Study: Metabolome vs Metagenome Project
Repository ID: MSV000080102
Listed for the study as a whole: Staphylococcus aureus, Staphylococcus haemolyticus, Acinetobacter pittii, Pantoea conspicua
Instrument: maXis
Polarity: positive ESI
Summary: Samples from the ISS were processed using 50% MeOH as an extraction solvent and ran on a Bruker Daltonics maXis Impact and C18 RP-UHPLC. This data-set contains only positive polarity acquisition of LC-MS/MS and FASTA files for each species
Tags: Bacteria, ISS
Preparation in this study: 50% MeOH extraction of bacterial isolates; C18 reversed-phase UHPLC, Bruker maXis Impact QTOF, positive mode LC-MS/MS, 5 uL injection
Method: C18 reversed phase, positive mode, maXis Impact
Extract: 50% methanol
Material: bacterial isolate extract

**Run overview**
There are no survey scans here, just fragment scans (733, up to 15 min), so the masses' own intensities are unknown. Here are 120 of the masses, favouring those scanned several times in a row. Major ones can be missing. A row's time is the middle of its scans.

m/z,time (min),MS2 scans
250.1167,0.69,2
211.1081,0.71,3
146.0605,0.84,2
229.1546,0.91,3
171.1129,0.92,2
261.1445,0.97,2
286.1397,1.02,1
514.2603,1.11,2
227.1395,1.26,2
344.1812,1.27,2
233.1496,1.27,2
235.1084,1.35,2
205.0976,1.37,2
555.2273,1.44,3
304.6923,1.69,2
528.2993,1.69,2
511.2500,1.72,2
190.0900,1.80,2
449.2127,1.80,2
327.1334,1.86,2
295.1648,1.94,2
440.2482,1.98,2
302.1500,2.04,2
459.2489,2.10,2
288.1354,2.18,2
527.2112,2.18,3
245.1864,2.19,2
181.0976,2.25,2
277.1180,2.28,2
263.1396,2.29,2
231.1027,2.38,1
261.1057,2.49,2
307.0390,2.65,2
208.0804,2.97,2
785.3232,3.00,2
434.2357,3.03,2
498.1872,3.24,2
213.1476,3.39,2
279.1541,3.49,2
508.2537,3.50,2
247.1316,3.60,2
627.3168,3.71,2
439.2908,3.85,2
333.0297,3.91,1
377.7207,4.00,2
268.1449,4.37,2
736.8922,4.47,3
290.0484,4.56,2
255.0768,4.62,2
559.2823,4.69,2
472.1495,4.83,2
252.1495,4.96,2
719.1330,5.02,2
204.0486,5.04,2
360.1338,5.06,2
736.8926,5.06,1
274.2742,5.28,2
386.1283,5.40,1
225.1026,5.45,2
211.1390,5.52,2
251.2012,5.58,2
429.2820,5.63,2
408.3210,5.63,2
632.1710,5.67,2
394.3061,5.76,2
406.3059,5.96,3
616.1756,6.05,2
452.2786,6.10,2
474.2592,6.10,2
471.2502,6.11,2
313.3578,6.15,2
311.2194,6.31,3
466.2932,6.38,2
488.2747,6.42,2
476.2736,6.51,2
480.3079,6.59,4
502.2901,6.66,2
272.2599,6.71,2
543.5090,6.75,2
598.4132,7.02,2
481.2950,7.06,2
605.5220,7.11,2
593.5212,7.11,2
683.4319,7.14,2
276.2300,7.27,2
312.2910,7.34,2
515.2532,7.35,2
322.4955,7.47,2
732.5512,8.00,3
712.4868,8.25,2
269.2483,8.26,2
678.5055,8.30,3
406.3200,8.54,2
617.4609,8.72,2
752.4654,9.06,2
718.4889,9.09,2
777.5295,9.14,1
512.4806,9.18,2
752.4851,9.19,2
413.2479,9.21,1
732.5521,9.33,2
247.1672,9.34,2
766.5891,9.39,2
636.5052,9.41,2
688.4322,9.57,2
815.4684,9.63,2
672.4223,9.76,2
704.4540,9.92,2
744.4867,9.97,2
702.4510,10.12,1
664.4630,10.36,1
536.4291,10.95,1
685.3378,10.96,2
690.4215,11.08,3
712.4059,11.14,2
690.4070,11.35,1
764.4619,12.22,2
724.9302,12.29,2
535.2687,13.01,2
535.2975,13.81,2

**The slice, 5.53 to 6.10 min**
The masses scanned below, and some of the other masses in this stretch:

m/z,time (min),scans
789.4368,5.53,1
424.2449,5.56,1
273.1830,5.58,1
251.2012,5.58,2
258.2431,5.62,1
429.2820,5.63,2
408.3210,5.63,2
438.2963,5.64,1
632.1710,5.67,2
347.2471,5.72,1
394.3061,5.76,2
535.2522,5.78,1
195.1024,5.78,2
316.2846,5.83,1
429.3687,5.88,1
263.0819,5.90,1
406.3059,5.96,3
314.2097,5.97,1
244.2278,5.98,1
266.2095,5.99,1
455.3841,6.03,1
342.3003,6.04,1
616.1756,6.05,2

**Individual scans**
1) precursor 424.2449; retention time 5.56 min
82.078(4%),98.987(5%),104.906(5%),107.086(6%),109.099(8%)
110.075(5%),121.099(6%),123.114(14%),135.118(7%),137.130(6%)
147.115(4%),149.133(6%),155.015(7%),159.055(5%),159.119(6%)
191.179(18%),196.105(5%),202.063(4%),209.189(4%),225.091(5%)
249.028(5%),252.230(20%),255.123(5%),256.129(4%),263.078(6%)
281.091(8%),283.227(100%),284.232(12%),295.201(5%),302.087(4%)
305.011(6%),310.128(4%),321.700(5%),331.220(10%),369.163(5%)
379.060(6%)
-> Lipid: LPE 14:1 (C19H38NO7P, [M+H]+).
Peaks:
- 295.201 C14H32O4P+
- 283.227 C17H31O3+
- 252.230 C16H30NO+
- 225.091 C15H13O2+
- 209.189 C14H25O+
- 202.063 C8H13NO3P+
- 191.179 C14H23+

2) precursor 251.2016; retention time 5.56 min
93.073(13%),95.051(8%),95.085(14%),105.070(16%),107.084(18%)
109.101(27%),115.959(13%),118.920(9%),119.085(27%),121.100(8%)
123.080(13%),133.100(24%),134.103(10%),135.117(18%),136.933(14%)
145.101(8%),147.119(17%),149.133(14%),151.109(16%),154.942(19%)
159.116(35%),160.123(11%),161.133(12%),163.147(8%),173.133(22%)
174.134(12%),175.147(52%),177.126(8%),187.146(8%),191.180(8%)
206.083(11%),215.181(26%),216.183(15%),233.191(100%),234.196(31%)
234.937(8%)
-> The ion is C16H27O2+. Confidence 0.98.
Peaks:
- 233.191 C16H25O+ loss of H2O
- 191.180 C14H23+ loss of C2H4O2
- 177.126 C12H17O+ loss of C4H10O
- 175.147 C13H19+ loss of C3H8O2
- 173.133 C13H17+
- 161.133 C12H17+ loss of C4H10O2
- 149.133 C11H17+
- 135.117 C10H15+
- 133.100 C10H13+
- 123.080 C8H11O+
- 119.085 C9H11+
- 109.101 C8H13+
- 105.070 C8H9+
- 95.085 C7H11+
Structure candidates for C16H26O2 [M+H]+, most likely first:
- Sclareolide, CC1(C)CCCC2(C)C1CCC1(C)OC(=O)CC12 (20%)
- CC12CCC3C(C)(C)C(=O)CCC3(C)C1CCO2 (9%)
- not listed (71%)

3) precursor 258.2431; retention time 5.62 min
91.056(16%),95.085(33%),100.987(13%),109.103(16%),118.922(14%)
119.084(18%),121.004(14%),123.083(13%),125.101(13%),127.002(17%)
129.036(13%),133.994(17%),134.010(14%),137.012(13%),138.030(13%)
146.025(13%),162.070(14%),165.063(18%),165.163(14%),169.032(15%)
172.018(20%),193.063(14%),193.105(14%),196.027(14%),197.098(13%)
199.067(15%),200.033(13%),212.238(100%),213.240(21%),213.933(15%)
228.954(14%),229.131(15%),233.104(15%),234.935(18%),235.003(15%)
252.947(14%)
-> The ion is C15H32NO2+. Much of the strong signal is not assigned to this ion.

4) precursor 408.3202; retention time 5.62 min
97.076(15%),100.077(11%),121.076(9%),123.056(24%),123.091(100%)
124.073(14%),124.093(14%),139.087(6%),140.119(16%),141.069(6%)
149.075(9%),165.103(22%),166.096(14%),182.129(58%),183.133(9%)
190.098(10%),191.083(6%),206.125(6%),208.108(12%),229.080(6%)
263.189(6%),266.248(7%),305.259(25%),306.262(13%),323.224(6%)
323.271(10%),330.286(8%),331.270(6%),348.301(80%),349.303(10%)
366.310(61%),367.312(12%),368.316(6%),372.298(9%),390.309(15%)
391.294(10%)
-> Mass differences fit NH3 to 391.294, H2O to 390.309, C2H2O to 366.310. Candidate ion formulas, none certain: C23H42N3O3+, score 0.82; C21H43N3NaO3+, score 0.09. The first would be C23H41N3O3 as [M+H]+. Assuming C23H42N3O3+: assigned ions: 391.294 C23H39N2O3+, 390.309 C23H40N3O2+, 366.310 C21H40N3O2+, 348.301 C21H38N3O+, 305.259 C19H33N2O+, 266.248 C17H32NO+, 208.108 C10H14N3O2+, 190.098 C10H12N3O+, 182.129 C9H16N3O+, 165.103 C9H13N2O+, 141.069 C11H9+, 140.119 C7H14N3+, 139.087 C7H11N2O+, 123.091 C7H11N2+, 123.056 C6H7N2O+, 121.076 C7H9N2+, 97.076 C5H9N2+. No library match.

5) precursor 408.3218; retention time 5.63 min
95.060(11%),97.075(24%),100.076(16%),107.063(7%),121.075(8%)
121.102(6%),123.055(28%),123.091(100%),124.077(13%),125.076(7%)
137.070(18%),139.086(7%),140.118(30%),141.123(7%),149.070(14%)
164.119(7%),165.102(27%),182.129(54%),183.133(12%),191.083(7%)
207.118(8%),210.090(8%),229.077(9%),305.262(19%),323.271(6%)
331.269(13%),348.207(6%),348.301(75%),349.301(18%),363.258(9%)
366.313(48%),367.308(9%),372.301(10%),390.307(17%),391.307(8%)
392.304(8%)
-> Ion C23H42N3O3+; neutral C23H41N3O3, RDBE 5; structure open.
Peaks:
- 372.301 C23H38N3O+ loss of 2 H2O
- 348.301 C21H38N3O+ loss of C2H4O2
- 323.271 C19H35N2O2+ loss of C4H7NO
- 210.090 C14H12NO+
- 207.118 C16H15+
- 182.129 C9H16N3O+
- 165.102 C9H13N2O+
- 149.070 C8H9N2O+
- 140.118 C7H14N3+
- 139.086 C7H11N2O+
- 137.070 C7H9N2O+
- 123.091 C7H11N2+
- 123.055 C6H7N2O+
- 121.075 C7H9N2+
- 100.076 C5H10NO+
- 97.075 C5H9N2+
- 95.060 C5H7N2+

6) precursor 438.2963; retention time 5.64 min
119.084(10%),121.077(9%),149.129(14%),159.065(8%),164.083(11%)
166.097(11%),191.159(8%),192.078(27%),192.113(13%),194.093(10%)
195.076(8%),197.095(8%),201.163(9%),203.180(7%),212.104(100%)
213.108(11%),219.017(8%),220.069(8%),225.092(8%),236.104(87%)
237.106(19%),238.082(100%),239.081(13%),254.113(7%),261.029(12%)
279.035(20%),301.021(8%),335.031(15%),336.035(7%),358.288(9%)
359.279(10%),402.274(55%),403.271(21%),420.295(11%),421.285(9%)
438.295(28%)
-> Mass differences fit 2 H2O to 402.274. Fragments with one fitting formula: 166.097 C8H12N3O+. No formula scored well. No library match.

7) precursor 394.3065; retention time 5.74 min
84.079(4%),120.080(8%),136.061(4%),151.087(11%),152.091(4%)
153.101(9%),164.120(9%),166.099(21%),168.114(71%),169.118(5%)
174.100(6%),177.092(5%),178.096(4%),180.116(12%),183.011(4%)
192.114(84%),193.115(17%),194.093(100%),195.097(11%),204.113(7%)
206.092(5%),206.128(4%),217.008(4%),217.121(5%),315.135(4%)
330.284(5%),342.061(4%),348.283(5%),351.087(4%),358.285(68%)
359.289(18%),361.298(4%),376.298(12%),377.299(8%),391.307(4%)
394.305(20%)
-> Tentative composition C22H40N3O3+. Confidence 0.60.
Peaks:
- 394.305 C22H40N3O3+ (precursor)
- 358.285 C22H36N3O+ loss of 2 H2O
- 206.128 C11H16N3O+
- 206.092 C10H12N3O2+
- 204.113 C11H14N3O+
- 194.093 C9H12N3O2+
- 192.114 C12H16O2+•
- 177.092 C11H13O2+
- 168.114 C8H14N3O+
- 166.099 C10H14O2+•
- 151.087 C8H11N2O+
- 120.080 C8H10N+

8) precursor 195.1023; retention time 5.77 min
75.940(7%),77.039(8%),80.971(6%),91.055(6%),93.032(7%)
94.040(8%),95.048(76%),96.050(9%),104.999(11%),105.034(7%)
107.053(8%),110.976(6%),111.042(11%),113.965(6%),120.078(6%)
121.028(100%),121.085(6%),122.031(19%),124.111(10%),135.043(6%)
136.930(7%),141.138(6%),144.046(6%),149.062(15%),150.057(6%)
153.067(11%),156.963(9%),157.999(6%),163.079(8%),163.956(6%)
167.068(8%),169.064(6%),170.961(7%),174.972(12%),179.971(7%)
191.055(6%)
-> C11H15O3+; most likely C11H14O3 as [M+H]+. No structure assigned. Confidence 0.90.
Peaks:
- 135.043 C8H7O2+ loss of C3H8O
- 121.028 C7H5O2+ loss of C4H10O
- 105.034 C7H5O+ loss of C4H10O2
- 95.048 C6H7O+
- 77.039 C6H5+

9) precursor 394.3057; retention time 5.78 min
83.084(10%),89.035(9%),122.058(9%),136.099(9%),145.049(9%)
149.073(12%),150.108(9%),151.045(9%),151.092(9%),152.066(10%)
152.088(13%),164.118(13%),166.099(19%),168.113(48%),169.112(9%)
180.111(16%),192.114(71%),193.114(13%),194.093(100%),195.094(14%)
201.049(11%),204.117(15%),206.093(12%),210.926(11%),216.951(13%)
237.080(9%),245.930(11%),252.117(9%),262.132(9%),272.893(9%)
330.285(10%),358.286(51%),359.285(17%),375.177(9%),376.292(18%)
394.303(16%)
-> Mass differences fit 2 H2O to 358.286. Candidate ion formulas, none certain: C22H40N3O3+, score 0.76; C20H45NO4P+, score 0.12. The first would be C22H39N3O3 as [M+H]+. Assuming C22H40N3O3+: assigned ions: 358.286 C22H36N3O+, 206.093 C10H12N3O2+, 194.093 C9H12N3O2+, 192.114 C10H14N3O+, 168.113 C8H14N3O+, 164.118 C9H14N3+, 89.035 C2H5N2O2+. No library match.

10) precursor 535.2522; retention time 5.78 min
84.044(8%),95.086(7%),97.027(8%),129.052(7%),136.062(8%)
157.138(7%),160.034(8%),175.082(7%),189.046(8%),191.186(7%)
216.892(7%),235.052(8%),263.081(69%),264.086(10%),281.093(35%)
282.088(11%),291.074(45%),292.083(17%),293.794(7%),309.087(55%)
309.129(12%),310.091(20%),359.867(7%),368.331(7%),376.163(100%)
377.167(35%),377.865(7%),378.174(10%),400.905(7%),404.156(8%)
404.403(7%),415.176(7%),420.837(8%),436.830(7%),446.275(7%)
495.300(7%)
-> Fragments with one fitting formula: 95.086 C7H11+, 84.044 C4H6NO+. No formula scored well. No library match.

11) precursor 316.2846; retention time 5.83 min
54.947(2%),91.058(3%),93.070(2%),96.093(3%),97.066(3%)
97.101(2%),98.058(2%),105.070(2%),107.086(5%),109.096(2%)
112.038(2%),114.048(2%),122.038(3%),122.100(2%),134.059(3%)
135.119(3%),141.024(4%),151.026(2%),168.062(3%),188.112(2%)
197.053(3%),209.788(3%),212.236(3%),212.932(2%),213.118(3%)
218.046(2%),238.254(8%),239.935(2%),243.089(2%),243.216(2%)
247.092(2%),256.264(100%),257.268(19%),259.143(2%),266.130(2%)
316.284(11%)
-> The ion is C18H38NO3+. This scan alone may not settle the call. Confidence 0.97.
Peaks:
- 316.284 C18H38NO3+ (precursor)
- 256.264 C16H34NO+ loss of C2H4O2
- 107.086 C8H11+

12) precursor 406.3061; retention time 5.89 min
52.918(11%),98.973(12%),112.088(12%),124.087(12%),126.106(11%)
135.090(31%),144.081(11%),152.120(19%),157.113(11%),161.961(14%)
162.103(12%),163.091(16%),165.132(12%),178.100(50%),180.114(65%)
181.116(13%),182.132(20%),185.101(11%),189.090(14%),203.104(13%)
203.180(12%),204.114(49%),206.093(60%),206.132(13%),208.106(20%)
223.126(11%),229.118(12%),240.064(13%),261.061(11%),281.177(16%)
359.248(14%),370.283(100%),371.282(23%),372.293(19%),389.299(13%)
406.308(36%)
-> Mass differences fit 2 H2O to 370.283. Fragments with one fitting formula: 144.081 C10H10N+. Candidate ion formulas, none certain: C23H40N3O3+, score 0.17. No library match.

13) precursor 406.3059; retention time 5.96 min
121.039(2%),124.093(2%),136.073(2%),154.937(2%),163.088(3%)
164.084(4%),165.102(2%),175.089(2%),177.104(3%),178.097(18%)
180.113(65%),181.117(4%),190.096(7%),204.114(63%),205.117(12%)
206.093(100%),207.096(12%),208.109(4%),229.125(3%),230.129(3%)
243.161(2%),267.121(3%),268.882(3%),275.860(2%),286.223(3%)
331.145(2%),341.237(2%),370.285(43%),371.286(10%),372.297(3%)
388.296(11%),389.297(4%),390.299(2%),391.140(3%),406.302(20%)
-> Mass differences fit H2O to 388.296, 2 H2O to 370.285. Candidate ion formulas, none certain: C23H40N3O3+, score 0.87; C21H45NO4P+, score 0.11. The first would be C23H39N3O3 as [M+H]+. Assuming C23H40N3O3+: assigned ions: 388.296 C23H38N3O2+, 370.285 C23H36N3O+, 208.109 C10H14N3O2+, 190.096 C10H12N3O+, 180.113 C9H14N3O+, 178.097 C9H12N3O+. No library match.

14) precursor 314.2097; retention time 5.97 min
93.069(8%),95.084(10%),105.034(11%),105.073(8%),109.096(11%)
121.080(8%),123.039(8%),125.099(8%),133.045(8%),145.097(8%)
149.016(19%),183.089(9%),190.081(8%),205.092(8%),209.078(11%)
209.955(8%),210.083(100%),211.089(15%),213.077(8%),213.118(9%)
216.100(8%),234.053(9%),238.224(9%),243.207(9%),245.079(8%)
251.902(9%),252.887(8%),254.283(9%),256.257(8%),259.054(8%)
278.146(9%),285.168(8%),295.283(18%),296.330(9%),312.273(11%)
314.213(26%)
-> No formula scored well. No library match.

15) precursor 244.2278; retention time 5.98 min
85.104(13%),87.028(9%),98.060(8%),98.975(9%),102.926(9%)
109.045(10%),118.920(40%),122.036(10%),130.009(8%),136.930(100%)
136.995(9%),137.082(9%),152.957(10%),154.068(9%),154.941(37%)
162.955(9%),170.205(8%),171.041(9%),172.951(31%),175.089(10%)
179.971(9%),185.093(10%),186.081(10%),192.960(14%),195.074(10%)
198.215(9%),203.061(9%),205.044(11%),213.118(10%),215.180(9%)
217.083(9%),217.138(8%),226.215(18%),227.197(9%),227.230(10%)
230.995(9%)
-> Tentative composition C14H30NO2+. Much of the strong signal is not assigned to this ion.

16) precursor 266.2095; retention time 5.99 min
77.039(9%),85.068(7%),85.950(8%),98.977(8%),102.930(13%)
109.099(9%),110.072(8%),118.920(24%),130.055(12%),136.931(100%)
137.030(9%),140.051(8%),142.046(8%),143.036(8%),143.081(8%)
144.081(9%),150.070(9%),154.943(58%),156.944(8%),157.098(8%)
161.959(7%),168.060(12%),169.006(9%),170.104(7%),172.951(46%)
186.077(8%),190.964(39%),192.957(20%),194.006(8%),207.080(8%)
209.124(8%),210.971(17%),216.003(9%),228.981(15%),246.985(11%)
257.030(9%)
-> No formula scored well. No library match.

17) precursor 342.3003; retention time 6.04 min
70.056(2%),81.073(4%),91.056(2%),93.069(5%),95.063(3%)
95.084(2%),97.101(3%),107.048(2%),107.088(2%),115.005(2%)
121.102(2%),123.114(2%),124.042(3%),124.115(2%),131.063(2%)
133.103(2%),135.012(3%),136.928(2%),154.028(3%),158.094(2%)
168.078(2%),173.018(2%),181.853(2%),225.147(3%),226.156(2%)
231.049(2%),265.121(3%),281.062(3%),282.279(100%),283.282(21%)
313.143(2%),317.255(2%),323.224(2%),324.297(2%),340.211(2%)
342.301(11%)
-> The ion is C20H40NO3+. This scan alone may not settle the call. Confidence 0.96.
Peaks:
- 342.301 C20H40NO3+ (precursor)
- 282.279 C18H36NO+ loss of C2H4O2
- 93.069 C7H9+

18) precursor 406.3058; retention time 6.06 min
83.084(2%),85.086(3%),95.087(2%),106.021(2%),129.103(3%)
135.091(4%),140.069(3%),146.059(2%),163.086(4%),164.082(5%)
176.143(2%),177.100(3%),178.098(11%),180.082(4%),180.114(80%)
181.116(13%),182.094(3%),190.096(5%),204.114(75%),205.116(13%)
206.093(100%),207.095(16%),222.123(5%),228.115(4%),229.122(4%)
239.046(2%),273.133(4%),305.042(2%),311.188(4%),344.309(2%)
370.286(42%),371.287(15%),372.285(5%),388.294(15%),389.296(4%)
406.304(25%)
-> Formula only (level 4): C23H39N3O3, [M+H]+.
Peaks:
- 406.304 C23H40N3O3+ (precursor)
- 388.294 C23H38N3O2+ loss of H2O
- 370.286 C23H36N3O+ loss of 2 H2O
- 222.123 C11H16N3O2+
- 204.114 C11H14N3O+
- 190.096 C10H12N3O+
- 180.114 C9H14N3O+
- 178.098 C9H12N3O+
- 164.082 C8H10N3O+
- 135.091 C8H11N2+

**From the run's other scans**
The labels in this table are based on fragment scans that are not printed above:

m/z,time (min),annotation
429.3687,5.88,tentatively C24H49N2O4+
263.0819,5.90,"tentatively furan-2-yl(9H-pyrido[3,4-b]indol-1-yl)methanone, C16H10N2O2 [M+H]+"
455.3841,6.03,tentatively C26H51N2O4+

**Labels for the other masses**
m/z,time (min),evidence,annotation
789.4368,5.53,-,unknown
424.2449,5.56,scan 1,"LPE 14:1, C19H38NO7P [M+H]+"
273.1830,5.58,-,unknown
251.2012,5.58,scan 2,C16H27O2+
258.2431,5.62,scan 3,probably C15H32NO2+ (the spectrum may be mixed)
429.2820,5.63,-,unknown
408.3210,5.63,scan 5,C23H42N3O3+
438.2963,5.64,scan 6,unknown
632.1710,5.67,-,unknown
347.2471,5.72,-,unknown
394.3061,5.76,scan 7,tentatively C22H40N3O3+
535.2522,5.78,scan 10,unknown
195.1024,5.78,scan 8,probably C11H14O3 [M+H]+
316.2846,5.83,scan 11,probably C18H38NO3+
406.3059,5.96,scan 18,probably C23H39N3O3 [M+H]+
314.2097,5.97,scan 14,unknown
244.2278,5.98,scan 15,tentatively C14H30NO2+ (the spectrum may be mixed)
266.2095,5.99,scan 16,unknown
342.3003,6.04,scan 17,probably C20H40NO3+
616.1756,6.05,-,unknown